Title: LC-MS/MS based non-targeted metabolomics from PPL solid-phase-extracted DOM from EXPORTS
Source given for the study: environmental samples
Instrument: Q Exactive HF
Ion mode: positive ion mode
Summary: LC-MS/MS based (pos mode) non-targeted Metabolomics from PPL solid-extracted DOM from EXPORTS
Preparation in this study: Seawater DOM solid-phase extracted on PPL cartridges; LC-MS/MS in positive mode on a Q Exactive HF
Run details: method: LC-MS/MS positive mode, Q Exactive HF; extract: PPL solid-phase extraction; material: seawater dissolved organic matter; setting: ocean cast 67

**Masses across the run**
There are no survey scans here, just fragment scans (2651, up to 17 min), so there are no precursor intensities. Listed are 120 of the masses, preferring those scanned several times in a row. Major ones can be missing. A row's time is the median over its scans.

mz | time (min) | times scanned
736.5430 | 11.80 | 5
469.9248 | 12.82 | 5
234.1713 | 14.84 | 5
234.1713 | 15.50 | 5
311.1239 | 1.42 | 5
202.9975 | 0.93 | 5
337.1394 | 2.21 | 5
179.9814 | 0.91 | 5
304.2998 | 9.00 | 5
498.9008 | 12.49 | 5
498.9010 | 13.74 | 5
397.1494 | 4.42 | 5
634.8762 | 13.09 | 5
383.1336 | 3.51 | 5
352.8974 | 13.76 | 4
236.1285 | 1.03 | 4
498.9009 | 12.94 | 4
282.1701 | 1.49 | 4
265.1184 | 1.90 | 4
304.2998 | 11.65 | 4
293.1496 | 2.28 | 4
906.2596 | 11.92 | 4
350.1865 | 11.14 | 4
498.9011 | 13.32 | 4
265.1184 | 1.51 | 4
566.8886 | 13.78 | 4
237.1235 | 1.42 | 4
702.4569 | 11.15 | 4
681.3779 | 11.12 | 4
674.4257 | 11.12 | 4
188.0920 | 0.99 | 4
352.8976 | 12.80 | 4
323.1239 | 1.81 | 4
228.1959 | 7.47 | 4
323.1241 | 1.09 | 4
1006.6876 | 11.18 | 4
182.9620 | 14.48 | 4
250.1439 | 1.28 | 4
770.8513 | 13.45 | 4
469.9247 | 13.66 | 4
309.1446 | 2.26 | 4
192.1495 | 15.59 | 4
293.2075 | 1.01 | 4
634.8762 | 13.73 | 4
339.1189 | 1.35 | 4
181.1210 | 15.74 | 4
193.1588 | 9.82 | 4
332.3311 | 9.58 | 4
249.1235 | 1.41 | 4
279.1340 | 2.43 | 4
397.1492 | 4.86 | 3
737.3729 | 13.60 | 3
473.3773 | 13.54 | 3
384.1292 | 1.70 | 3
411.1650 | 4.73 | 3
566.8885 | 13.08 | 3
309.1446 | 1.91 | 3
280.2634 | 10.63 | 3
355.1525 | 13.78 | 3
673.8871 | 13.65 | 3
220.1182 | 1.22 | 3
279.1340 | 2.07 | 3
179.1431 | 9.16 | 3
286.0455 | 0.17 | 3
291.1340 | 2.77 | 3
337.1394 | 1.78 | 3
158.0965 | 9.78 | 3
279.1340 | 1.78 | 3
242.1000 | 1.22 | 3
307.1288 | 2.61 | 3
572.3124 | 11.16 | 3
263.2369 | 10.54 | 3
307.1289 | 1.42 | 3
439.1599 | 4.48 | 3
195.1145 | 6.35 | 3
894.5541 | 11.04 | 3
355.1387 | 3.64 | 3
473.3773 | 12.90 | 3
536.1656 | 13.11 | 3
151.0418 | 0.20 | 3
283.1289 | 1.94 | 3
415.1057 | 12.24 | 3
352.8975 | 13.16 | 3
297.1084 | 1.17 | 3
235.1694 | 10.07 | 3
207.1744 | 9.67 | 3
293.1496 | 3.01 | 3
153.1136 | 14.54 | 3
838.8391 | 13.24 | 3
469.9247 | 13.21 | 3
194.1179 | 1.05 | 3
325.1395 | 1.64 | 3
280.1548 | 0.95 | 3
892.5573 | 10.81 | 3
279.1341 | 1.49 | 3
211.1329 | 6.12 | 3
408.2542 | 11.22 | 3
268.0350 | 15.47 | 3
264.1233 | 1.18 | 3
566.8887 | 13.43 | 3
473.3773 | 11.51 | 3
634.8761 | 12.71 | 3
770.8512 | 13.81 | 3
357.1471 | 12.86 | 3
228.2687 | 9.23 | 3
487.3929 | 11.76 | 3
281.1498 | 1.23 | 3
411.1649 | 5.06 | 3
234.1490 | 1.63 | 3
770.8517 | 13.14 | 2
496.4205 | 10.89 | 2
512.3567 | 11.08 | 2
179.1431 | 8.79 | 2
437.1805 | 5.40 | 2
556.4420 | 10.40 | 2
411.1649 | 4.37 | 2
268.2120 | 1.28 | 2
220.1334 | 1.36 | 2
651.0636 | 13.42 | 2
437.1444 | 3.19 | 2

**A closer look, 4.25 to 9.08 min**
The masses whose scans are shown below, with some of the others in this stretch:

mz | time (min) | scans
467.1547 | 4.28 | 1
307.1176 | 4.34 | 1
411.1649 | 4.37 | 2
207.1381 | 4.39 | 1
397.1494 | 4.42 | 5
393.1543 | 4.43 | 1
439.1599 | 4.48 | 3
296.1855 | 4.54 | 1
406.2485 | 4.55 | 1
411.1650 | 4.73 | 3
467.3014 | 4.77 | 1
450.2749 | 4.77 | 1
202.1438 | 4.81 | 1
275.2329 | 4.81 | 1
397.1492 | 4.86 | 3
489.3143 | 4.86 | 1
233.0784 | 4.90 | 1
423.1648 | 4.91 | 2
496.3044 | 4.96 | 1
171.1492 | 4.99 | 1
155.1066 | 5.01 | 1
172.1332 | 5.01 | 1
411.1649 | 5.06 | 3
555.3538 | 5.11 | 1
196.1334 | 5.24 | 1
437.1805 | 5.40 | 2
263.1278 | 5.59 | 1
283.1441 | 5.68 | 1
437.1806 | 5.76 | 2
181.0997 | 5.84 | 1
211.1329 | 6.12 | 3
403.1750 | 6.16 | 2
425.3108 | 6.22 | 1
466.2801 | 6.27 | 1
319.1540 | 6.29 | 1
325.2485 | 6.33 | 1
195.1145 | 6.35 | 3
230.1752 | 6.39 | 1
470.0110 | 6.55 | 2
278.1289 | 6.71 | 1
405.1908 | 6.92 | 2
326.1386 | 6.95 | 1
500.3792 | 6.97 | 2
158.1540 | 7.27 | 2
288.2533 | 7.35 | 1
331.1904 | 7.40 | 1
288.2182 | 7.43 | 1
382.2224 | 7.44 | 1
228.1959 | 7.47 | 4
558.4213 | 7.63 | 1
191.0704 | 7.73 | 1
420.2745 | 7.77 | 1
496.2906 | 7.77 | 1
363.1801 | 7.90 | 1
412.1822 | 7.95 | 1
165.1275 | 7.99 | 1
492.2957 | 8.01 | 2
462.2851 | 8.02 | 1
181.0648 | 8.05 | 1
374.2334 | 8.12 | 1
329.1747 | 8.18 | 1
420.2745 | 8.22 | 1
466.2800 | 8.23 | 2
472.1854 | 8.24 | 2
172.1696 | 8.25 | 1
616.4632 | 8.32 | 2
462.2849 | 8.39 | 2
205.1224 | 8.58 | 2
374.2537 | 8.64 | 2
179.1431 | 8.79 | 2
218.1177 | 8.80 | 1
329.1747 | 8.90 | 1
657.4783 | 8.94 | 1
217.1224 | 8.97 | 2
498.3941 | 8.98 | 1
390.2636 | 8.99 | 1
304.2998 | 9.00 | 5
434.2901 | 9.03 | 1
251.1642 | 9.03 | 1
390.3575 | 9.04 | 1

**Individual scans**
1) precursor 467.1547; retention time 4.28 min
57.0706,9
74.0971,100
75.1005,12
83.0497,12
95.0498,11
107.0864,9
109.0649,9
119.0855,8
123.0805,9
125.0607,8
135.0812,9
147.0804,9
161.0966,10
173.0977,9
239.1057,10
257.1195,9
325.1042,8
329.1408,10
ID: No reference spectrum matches. Formula: undetermined. By mass alone: 147.0804 C10H11O+, 135.0812 C9H11O+, 123.0805 C8H11O+, 119.0855 C9H11+, 109.0649 C7H9O+, 95.0498 C6H7O+, 83.0497 C5H7O+, 74.0971 C4H12N+.

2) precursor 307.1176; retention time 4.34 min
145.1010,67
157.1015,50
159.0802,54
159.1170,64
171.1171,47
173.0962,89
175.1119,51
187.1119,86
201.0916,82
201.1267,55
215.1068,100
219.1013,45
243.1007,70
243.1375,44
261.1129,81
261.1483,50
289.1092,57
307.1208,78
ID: Ion C16H19O6+, likely [M+H]+ of C16H18O6; structure open.
Annotated peaks:
- 307.1208: C16H19O6+ (precursor)
- 261.1129: C15H17O4+
- 219.1013: C13H15O3+
- 215.1068: C14H15O2+
- 201.0916: C13H13O2+
- 187.1119: C13H15O+
- 175.1119: C12H15O+
- 173.0962: C12H13O+
- 171.1171: C13H15+
- 159.1170: C12H15+
- 159.0802: C11H11O+
- 157.1015: C12H13+
- 145.1010: C11H13+

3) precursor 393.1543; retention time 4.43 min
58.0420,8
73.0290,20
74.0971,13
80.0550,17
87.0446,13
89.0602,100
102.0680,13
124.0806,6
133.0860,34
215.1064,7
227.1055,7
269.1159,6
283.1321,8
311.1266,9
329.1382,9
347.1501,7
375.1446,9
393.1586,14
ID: Ion C20H25O8+, likely [M+H]+ of C20H24O8; structure open.
Annotated peaks:
- 393.1586: C20H25O8+ (precursor)
- 375.1446: C20H23O7+
- 347.1501: C19H23O6+
- 215.1064: C14H15O2+
- 133.0860: C6H13O3+
- 89.0602: C4H9O2+
- 87.0446: C4H7O2+
- 73.0290: C3H5O2+

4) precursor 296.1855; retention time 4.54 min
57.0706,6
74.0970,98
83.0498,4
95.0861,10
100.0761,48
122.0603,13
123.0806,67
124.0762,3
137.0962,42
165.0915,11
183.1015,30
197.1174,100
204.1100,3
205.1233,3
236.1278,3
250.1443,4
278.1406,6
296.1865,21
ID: Composition C16H26NO4+; not identified further.
Annotated peaks:
- 296.1865: C16H26NO4+ (precursor)
- 250.1443: C14H20NO3+
- 197.1174: C11H17O3+
- 183.1015: C10H15O3+
- 165.0915: C10H13O2+
- 137.0962: C9H13O+
- 123.0806: C8H11O+
- 122.0603: C7H8NO+
- 100.0761: C5H10NO+
- 95.0861: C7H11+
- 83.0498: C5H7O+
- 74.0970: C4H12N+
- 57.0706: C4H9+

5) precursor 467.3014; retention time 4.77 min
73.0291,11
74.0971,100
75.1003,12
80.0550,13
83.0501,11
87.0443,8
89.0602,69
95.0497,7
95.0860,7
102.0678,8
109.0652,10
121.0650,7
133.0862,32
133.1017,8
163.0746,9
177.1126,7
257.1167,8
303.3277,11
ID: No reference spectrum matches. Formula: undetermined. By mass alone: 133.1017 C10H13+, 133.0862 C6H13O3+, 121.0650 C8H9O+, 109.0652 C7H9O+, 95.0860 C7H11+, 95.0497 C6H7O+, 89.0602 C4H9O2+, 87.0443 C4H7O2+, 74.0971 C4H12N+. Often a marker: 133.0862 (polyethylene glycol unit), 89.0602 (polyethylene glycol unit); isomers are possible.

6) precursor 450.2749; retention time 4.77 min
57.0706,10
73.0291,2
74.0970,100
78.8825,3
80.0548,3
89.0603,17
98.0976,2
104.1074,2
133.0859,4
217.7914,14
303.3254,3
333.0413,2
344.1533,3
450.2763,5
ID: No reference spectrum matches. Ranked ion formulas (unconfirmed): C27H36N3O3+ 0.55. If right, neutral C27H35N3O3, [M+H]+. If C27H36N3O3+: peaks explained: 74.0970 C4H12N+, 57.0706 C4H9+.

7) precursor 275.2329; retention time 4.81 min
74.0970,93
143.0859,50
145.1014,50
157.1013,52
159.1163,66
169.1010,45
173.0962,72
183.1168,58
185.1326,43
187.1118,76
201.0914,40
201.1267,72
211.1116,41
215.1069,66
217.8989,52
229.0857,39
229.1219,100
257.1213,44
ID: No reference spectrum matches. Formula: undetermined. By mass alone: 74.0970 C4H12N+.

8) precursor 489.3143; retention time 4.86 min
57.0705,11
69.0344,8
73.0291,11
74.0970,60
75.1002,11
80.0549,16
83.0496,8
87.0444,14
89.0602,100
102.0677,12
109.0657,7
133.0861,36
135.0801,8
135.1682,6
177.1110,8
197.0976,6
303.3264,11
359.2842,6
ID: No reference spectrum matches. Formula: undetermined. By mass alone: 133.0861 C6H13O3+, 89.0602 C4H9O2+, 87.0444 C4H7O2+, 83.0496 C5H7O+, 74.0970 C4H12N+, 73.0291 C3H5O2+. Often a marker: 133.0861 (polyethylene glycol unit), 89.0602 (polyethylene glycol unit); isomers are possible.

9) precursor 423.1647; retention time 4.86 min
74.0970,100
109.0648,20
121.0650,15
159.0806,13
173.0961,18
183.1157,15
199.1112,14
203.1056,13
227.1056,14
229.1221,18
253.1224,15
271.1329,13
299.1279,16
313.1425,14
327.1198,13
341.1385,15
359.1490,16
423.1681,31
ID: Tentative composition C21H27O9+.
Annotated peaks:
- 423.1681: C21H27O9+ (precursor)
- 359.1490: C20H23O6+
- 341.1385: C20H21O5+
- 299.1279: C18H19O4+
- 271.1329: C17H19O3+
- 253.1224: C17H17O2+
- 229.1221: C15H17O2+
- 173.0961: C12H13O+
- 159.0806: C11H11O+
- 121.0650: C8H9O+
- 109.0648: C7H9O+

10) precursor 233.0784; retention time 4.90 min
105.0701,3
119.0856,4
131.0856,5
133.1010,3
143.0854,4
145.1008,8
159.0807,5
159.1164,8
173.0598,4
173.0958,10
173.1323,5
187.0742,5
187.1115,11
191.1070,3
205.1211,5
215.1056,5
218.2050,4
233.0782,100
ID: Ion C11H14NaO4+, likely [M+Na]+ of C11H14O4; structure open.
Annotated peaks:
- 233.0782: C11H14NaO4+ (precursor)
- 187.0742: C10H12NaO2+
- 173.0598: C11H9O2+
- 159.0807: C11H11O+
- 131.0856: C10H11+
- 119.0856: C9H11+
- 105.0701: C8H9+

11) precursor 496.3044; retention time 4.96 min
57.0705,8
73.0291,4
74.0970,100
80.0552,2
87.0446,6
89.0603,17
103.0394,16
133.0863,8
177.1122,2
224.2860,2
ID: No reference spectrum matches. Ranked ion formulas (unconfirmed): C23H47NO8P+ 0.16; C30H42NO5+ 0.16. By mass alone: 133.0863 C6H13O3+, 103.0394 C4H7O3+, 89.0603 C4H9O2+, 87.0446 C4H7O2+, 74.0970 C4H12N+, 57.0705 C4H9+. Often a marker: 89.0603 (polyethylene glycol unit); isomers are possible.

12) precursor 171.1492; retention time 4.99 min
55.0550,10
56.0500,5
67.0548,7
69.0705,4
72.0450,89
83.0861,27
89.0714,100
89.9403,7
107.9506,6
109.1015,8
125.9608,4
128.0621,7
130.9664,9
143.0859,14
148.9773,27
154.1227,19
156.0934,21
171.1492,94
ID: Ion C9H19N2O+, likely [M+H]+ of C9H18N2O; structure open.
Possible structures for C9H18N2O [M+H]+ (probability):
- 3-Cyclohexyl-1,1-dimethylurea, CN(C)C(=O)NC1CCCCC1 49%
- none of these 51%
Annotated peaks:
- 171.1492: C9H19N2O+ (precursor)
- 154.1227: C9H16NO+
- 109.1015: C8H13+
- 89.0714: C3H9N2O+
- 83.0861: C6H11+
- 72.0450: C3H6NO+
- 67.0548: C5H7+
- 56.0500: C3H6N+
- 55.0550: C4H7+

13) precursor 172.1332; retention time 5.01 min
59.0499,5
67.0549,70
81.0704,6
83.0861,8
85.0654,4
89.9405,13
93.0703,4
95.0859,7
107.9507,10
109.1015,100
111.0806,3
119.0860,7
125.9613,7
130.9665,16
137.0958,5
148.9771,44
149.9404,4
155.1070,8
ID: Ion C9H18NO2+, likely [M+NH4]+ of C9H14O2; structure open.
Annotated peaks:
- 155.1070: C9H15O2+
- 137.0958: C9H13O+
- 119.0860: C9H11+
- 109.1015: C8H13+
- 95.0859: C7H11+
- 85.0654: C5H9O+
- 83.0861: C6H11+
- 81.0704: C6H9+
- 67.0549: C5H7+
- 59.0499: C3H7O+

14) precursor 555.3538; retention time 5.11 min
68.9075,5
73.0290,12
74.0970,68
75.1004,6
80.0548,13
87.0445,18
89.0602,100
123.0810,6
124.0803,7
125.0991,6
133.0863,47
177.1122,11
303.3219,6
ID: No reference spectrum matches. Formula: undetermined. By mass alone: 133.0863 C6H13O3+, 123.0810 C8H11O+, 89.0602 C4H9O2+, 87.0445 C4H7O2+, 74.0970 C4H12N+, 73.0290 C3H5O2+. Often a marker: 133.0863 (polyethylene glycol unit), 89.0602 (polyethylene glycol unit); isomers are possible.

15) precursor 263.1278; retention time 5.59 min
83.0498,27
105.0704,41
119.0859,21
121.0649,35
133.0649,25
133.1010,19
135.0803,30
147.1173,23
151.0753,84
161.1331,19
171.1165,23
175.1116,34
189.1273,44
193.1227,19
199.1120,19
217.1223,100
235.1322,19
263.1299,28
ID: Composition C15H19O4+; not identified further.
Annotated peaks:
- 263.1299: C15H19O4+ (precursor)
- 217.1223: C14H17O2+
- 199.1120: C14H15O+
- 193.1227: C12H17O2+
- 189.1273: C13H17O+
- 175.1116: C12H15O+
- 171.1165: C13H15+
- 161.1331: C12H17+
- 151.0753: C9H11O2+
- 147.1173: C11H15+
- 135.0803: C9H11O+
- 133.1010: C10H13+
- 133.0649: C9H9O+
- 121.0649: C8H9O+
- 119.0859: C9H11+
- 105.0704: C8H9+
- 83.0498: C5H7O+

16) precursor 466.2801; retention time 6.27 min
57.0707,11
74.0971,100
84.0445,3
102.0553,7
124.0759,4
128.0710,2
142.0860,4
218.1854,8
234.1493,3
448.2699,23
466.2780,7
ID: Tentative composition C25H40NO7+.
Annotated peaks:
- 466.2780: C25H40NO7+ (precursor)
- 448.2699: C25H38NO6+
- 102.0553: C4H8NO2+
- 74.0971: C4H12N+
- 57.0707: C4H9+

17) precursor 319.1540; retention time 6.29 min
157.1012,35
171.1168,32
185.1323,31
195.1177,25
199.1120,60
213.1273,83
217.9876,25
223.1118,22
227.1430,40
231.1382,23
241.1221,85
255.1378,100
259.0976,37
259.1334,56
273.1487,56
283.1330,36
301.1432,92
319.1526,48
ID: Composition C18H23O5+; not identified further.
Annotated peaks:
- 319.1526: C18H23O5+ (precursor)
- 283.1330: C18H19O3+
- 273.1487: C17H21O3+
- 259.1334: C16H19O3+
- 259.0976: C15H15O4+
- 255.1378: C17H19O2+
- 241.1221: C16H17O2+
- 231.1382: C15H19O2+
- 227.1430: C16H19O+
- 223.1118: C16H15O+
- 213.1273: C15H17O+
- 199.1120: C14H15O+
- 195.1177: C15H15+
- 185.1323: C14H17+
- 171.1168: C13H15+
- 157.1012: C12H13+

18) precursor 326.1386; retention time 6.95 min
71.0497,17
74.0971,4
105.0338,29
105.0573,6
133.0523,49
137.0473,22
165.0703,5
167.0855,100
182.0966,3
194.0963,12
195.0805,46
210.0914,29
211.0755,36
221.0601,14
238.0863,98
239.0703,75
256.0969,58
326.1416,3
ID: Composition C19H20NO4+; not identified further.
Annotated peaks:
- 326.1416: C19H20NO4+ (precursor)
- 256.0969: C15H14NO3+
- 239.0703: C15H11O3+
- 238.0863: C15H12NO2+
- 221.0601: C15H9O2+
- 211.0755: C14H11O2+
- 210.0914: C14H12NO+
- 195.0805: C14H11O+
- 194.0963: C14H12N+
- 167.0855: C13H11+
- 165.0703: C13H9+
- 137.0473: C7H7NO2+•
- 133.0523: C8H7NO+•
- 105.0338: C7H5O+
- 71.0497: C4H7O+

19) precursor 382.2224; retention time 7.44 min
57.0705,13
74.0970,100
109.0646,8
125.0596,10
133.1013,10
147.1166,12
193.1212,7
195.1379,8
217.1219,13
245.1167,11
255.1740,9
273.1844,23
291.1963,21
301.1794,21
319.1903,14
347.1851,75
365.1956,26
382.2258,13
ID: Composition C20H32NO6+; not identified further.
Annotated peaks:
- 382.2258: C20H32NO6+ (precursor)
- 319.1903: C19H27O4+
- 291.1963: C18H27O3+
- 195.1379: C12H19O2+
- 147.1166: C11H15+
- 133.1013: C10H13+
- 125.0596: C7H9O2+
- 109.0646: C7H9O+
- 57.0705: C4H9+

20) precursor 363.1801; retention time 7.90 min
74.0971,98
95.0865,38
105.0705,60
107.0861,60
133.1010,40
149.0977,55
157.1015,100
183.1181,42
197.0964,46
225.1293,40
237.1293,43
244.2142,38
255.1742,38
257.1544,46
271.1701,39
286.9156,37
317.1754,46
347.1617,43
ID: Composition C20H27O6+; not identified further.
Annotated peaks:
- 317.1754: C19H25O4+
- 271.1701: C18H23O2+
- 257.1544: C17H21O2+
- 255.1742: C18H23O+
- 197.0964: C14H13O+
- 183.1181: C14H15+
- 157.1015: C12H13+
- 133.1010: C10H13+
- 107.0861: C8H11+
- 105.0705: C8H9+
- 95.0865: C7H11+

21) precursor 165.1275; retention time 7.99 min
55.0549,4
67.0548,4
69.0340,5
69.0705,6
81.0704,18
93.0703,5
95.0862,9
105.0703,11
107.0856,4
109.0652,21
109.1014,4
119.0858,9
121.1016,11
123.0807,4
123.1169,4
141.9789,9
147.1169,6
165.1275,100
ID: Composition C11H17O+; not identified further.
Annotated peaks:
- 165.1275: C11H17O+ (precursor)
- 147.1169: C11H15+
- 123.1169: C9H15+
- 123.0807: C8H11O+
- 121.1016: C9H13+
- 119.0858: C9H11+
- 109.1014: C8H13+
- 109.0652: C7H9O+
- 107.0856: C8H11+
- 105.0703: C8H9+
- 95.0862: C7H11+
- 93.0703: C7H9+
- 81.0704: C6H9+
- 69.0705: C5H9+
- 69.0340: C4H5O+
- 67.0548: C5H7+
- 55.0549: C4H7+

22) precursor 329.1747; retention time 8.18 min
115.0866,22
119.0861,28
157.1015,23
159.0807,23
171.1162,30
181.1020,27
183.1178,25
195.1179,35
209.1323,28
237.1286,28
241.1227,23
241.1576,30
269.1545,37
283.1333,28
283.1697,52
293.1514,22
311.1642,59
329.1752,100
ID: Composition C20H25O4+; not identified further.
Annotated peaks:
- 329.1752: C20H25O4+ (precursor)
- 311.1642: C20H23O3+
- 283.1697: C19H23O2+
- 283.1333: C18H19O3+
- 269.1545: C18H21O2+
- 241.1227: C16H17O2+
- 237.1286: C17H17O+
- 209.1323: C16H17+
- 195.1179: C15H15+
- 183.1178: C14H15+
- 181.1020: C14H13+
- 159.0807: C11H11O+
- 157.1015: C12H13+
- 119.0861: C9H11+

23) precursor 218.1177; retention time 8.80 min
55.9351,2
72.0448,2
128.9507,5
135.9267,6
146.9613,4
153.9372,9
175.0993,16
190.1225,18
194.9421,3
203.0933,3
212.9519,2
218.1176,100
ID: Composition C13H16NO2+; not identified further.
Possible structures for C13H15NO2 [M+H]+ (probability):
- 7-methoxy-1,2,4-trimethylindole-3-carbaldehyde, COc1ccc(C)c2c(C=O)c(C)n(C)c12 6%
- 5-methoxy-1,2,7-trimethylindole-3-carbaldehyde, COc1cc(C)c2c(c1)c(C=O)c(C)n2C 4%
- none of these 90%
Annotated peaks:
- 218.1176: C13H16NO2+ (precursor)
- 190.1225: C12H16NO+
- 175.0993: C11H13NO+•
- 72.0448: C3H6NO+

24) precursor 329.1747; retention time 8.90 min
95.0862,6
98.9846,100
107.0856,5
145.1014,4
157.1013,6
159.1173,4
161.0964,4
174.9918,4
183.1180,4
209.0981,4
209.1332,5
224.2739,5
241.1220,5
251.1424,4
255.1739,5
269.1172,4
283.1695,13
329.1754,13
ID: Composition C20H25O4+; not identified further. A better scan would help confirm this. Some main peaks are unassigned, so the spectrum may be mixed.

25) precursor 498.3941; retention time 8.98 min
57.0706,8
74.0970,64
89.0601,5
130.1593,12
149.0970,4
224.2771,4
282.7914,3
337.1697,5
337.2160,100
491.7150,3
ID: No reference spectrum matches. Formula: undetermined. By mass alone: 130.1593 C8H20N+, 74.0970 C4H12N+.

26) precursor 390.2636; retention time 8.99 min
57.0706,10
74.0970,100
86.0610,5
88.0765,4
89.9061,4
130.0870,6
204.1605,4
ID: Composition C23H36NO4+; not identified further.
Annotated peaks:
- 130.0870: C6H12NO2+
- 86.0610: C4H8NO+
- 74.0970: C4H12N+
- 57.0706: C4H9+

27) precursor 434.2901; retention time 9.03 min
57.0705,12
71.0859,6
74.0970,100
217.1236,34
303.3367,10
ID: Tentative composition C25H40NO5+.
Annotated peaks:
- 217.1236: C14H17O2+
- 74.0970: C4H12N+
- 71.0859: C5H11+
- 57.0705: C4H9+

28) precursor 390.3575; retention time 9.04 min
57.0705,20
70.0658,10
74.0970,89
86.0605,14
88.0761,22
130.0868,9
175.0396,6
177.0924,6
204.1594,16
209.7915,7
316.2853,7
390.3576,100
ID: Tentative composition C22H48NO4+.
Annotated peaks:
- 390.3576: C22H48NO4+ (precursor)
- 316.2853: C18H38NO3+
- 204.1594: C10H22NO3+
- 130.0868: C6H12NO2+
- 88.0761: C4H10NO+
- 86.0605: C4H8NO+
- 74.0970: C4H12N+
- 70.0658: C4H8N+
- 57.0705: C4H9+

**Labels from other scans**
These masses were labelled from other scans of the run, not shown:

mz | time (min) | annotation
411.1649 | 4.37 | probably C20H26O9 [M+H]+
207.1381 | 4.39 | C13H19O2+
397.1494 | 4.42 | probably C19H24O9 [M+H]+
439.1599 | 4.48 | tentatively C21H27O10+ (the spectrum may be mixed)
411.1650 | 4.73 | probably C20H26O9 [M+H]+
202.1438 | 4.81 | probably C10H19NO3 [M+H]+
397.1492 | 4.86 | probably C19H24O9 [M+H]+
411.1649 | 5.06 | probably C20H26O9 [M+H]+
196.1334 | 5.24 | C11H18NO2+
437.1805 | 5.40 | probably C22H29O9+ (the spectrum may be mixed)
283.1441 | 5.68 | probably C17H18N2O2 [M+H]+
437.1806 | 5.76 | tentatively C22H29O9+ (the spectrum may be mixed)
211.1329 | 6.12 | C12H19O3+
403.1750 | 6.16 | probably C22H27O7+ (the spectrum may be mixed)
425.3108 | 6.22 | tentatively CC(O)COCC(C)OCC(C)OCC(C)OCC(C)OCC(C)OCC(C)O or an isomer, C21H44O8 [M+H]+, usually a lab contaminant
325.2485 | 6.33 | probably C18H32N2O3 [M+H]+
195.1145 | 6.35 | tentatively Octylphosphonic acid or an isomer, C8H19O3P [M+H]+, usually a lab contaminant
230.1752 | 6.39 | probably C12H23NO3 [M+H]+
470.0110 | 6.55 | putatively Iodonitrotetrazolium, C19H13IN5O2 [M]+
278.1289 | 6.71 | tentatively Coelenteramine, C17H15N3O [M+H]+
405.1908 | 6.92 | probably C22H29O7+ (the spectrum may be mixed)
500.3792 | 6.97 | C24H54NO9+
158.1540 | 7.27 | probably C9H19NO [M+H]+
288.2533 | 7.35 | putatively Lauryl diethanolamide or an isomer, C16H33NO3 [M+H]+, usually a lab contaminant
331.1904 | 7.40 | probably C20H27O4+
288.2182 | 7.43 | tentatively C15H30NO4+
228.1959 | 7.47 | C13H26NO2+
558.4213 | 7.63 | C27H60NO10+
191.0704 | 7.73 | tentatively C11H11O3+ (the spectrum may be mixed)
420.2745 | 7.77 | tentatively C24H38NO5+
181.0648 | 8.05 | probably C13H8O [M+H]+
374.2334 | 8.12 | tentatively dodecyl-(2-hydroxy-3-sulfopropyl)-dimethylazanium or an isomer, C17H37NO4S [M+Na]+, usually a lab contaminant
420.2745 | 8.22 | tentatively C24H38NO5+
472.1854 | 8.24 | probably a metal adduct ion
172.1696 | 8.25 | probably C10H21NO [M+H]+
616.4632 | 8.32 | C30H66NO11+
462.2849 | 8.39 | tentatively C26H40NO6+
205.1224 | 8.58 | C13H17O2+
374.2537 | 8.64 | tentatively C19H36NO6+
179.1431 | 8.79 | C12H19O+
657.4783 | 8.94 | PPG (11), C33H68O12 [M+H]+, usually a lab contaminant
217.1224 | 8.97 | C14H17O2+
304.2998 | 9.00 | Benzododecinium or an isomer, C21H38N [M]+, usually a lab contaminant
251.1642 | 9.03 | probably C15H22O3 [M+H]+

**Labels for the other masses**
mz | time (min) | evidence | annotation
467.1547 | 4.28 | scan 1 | unassigned
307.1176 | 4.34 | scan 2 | probably C16H18O6 [M+H]+
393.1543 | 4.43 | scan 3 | probably C20H24O8 [M+H]+
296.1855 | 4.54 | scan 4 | C16H26NO4+
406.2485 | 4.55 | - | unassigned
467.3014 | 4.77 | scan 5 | unassigned
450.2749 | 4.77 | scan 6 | unassigned
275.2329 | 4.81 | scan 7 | unassigned
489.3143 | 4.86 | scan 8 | unassigned
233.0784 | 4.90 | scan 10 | probably C11H14O4 [M+Na]+
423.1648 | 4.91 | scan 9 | tentatively C21H27O9+
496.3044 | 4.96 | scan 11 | unassigned
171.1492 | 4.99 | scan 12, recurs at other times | probably C9H18N2O [M+H]+ (perhaps background, or a peak's tail)
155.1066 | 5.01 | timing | probably [M+H]+ of the molecule that gives 172.1332 (C9H14O2)
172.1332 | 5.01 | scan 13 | probably C9H14O2 [M+NH4]+
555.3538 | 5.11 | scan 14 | unassigned
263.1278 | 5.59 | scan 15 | C15H19O4+
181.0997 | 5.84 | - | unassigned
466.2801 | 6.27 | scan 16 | tentatively C25H40NO7+
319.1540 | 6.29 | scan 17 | C18H23O5+
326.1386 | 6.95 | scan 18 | C19H20NO4+
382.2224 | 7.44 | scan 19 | C20H32NO6+
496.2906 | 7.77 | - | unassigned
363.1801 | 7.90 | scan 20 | C20H27O6+
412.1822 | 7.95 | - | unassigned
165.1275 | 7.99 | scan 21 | C11H17O+
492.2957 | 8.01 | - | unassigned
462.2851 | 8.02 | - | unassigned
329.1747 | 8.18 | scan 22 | C20H25O4+
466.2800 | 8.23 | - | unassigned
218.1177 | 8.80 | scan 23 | C13H16NO2+
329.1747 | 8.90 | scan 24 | probably C20H25O4+ (the spectrum may be mixed)
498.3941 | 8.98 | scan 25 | unassigned
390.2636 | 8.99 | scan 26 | C23H36NO4+
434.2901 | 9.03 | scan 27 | tentatively C25H40NO5+
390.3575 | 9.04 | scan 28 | tentatively C22H48NO4+

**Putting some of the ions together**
- At 5.01 min, 2 masses probably come from one molecule, C9H14O2: 172.1332 [M+NH4]+ and 155.1066 [M+H]+.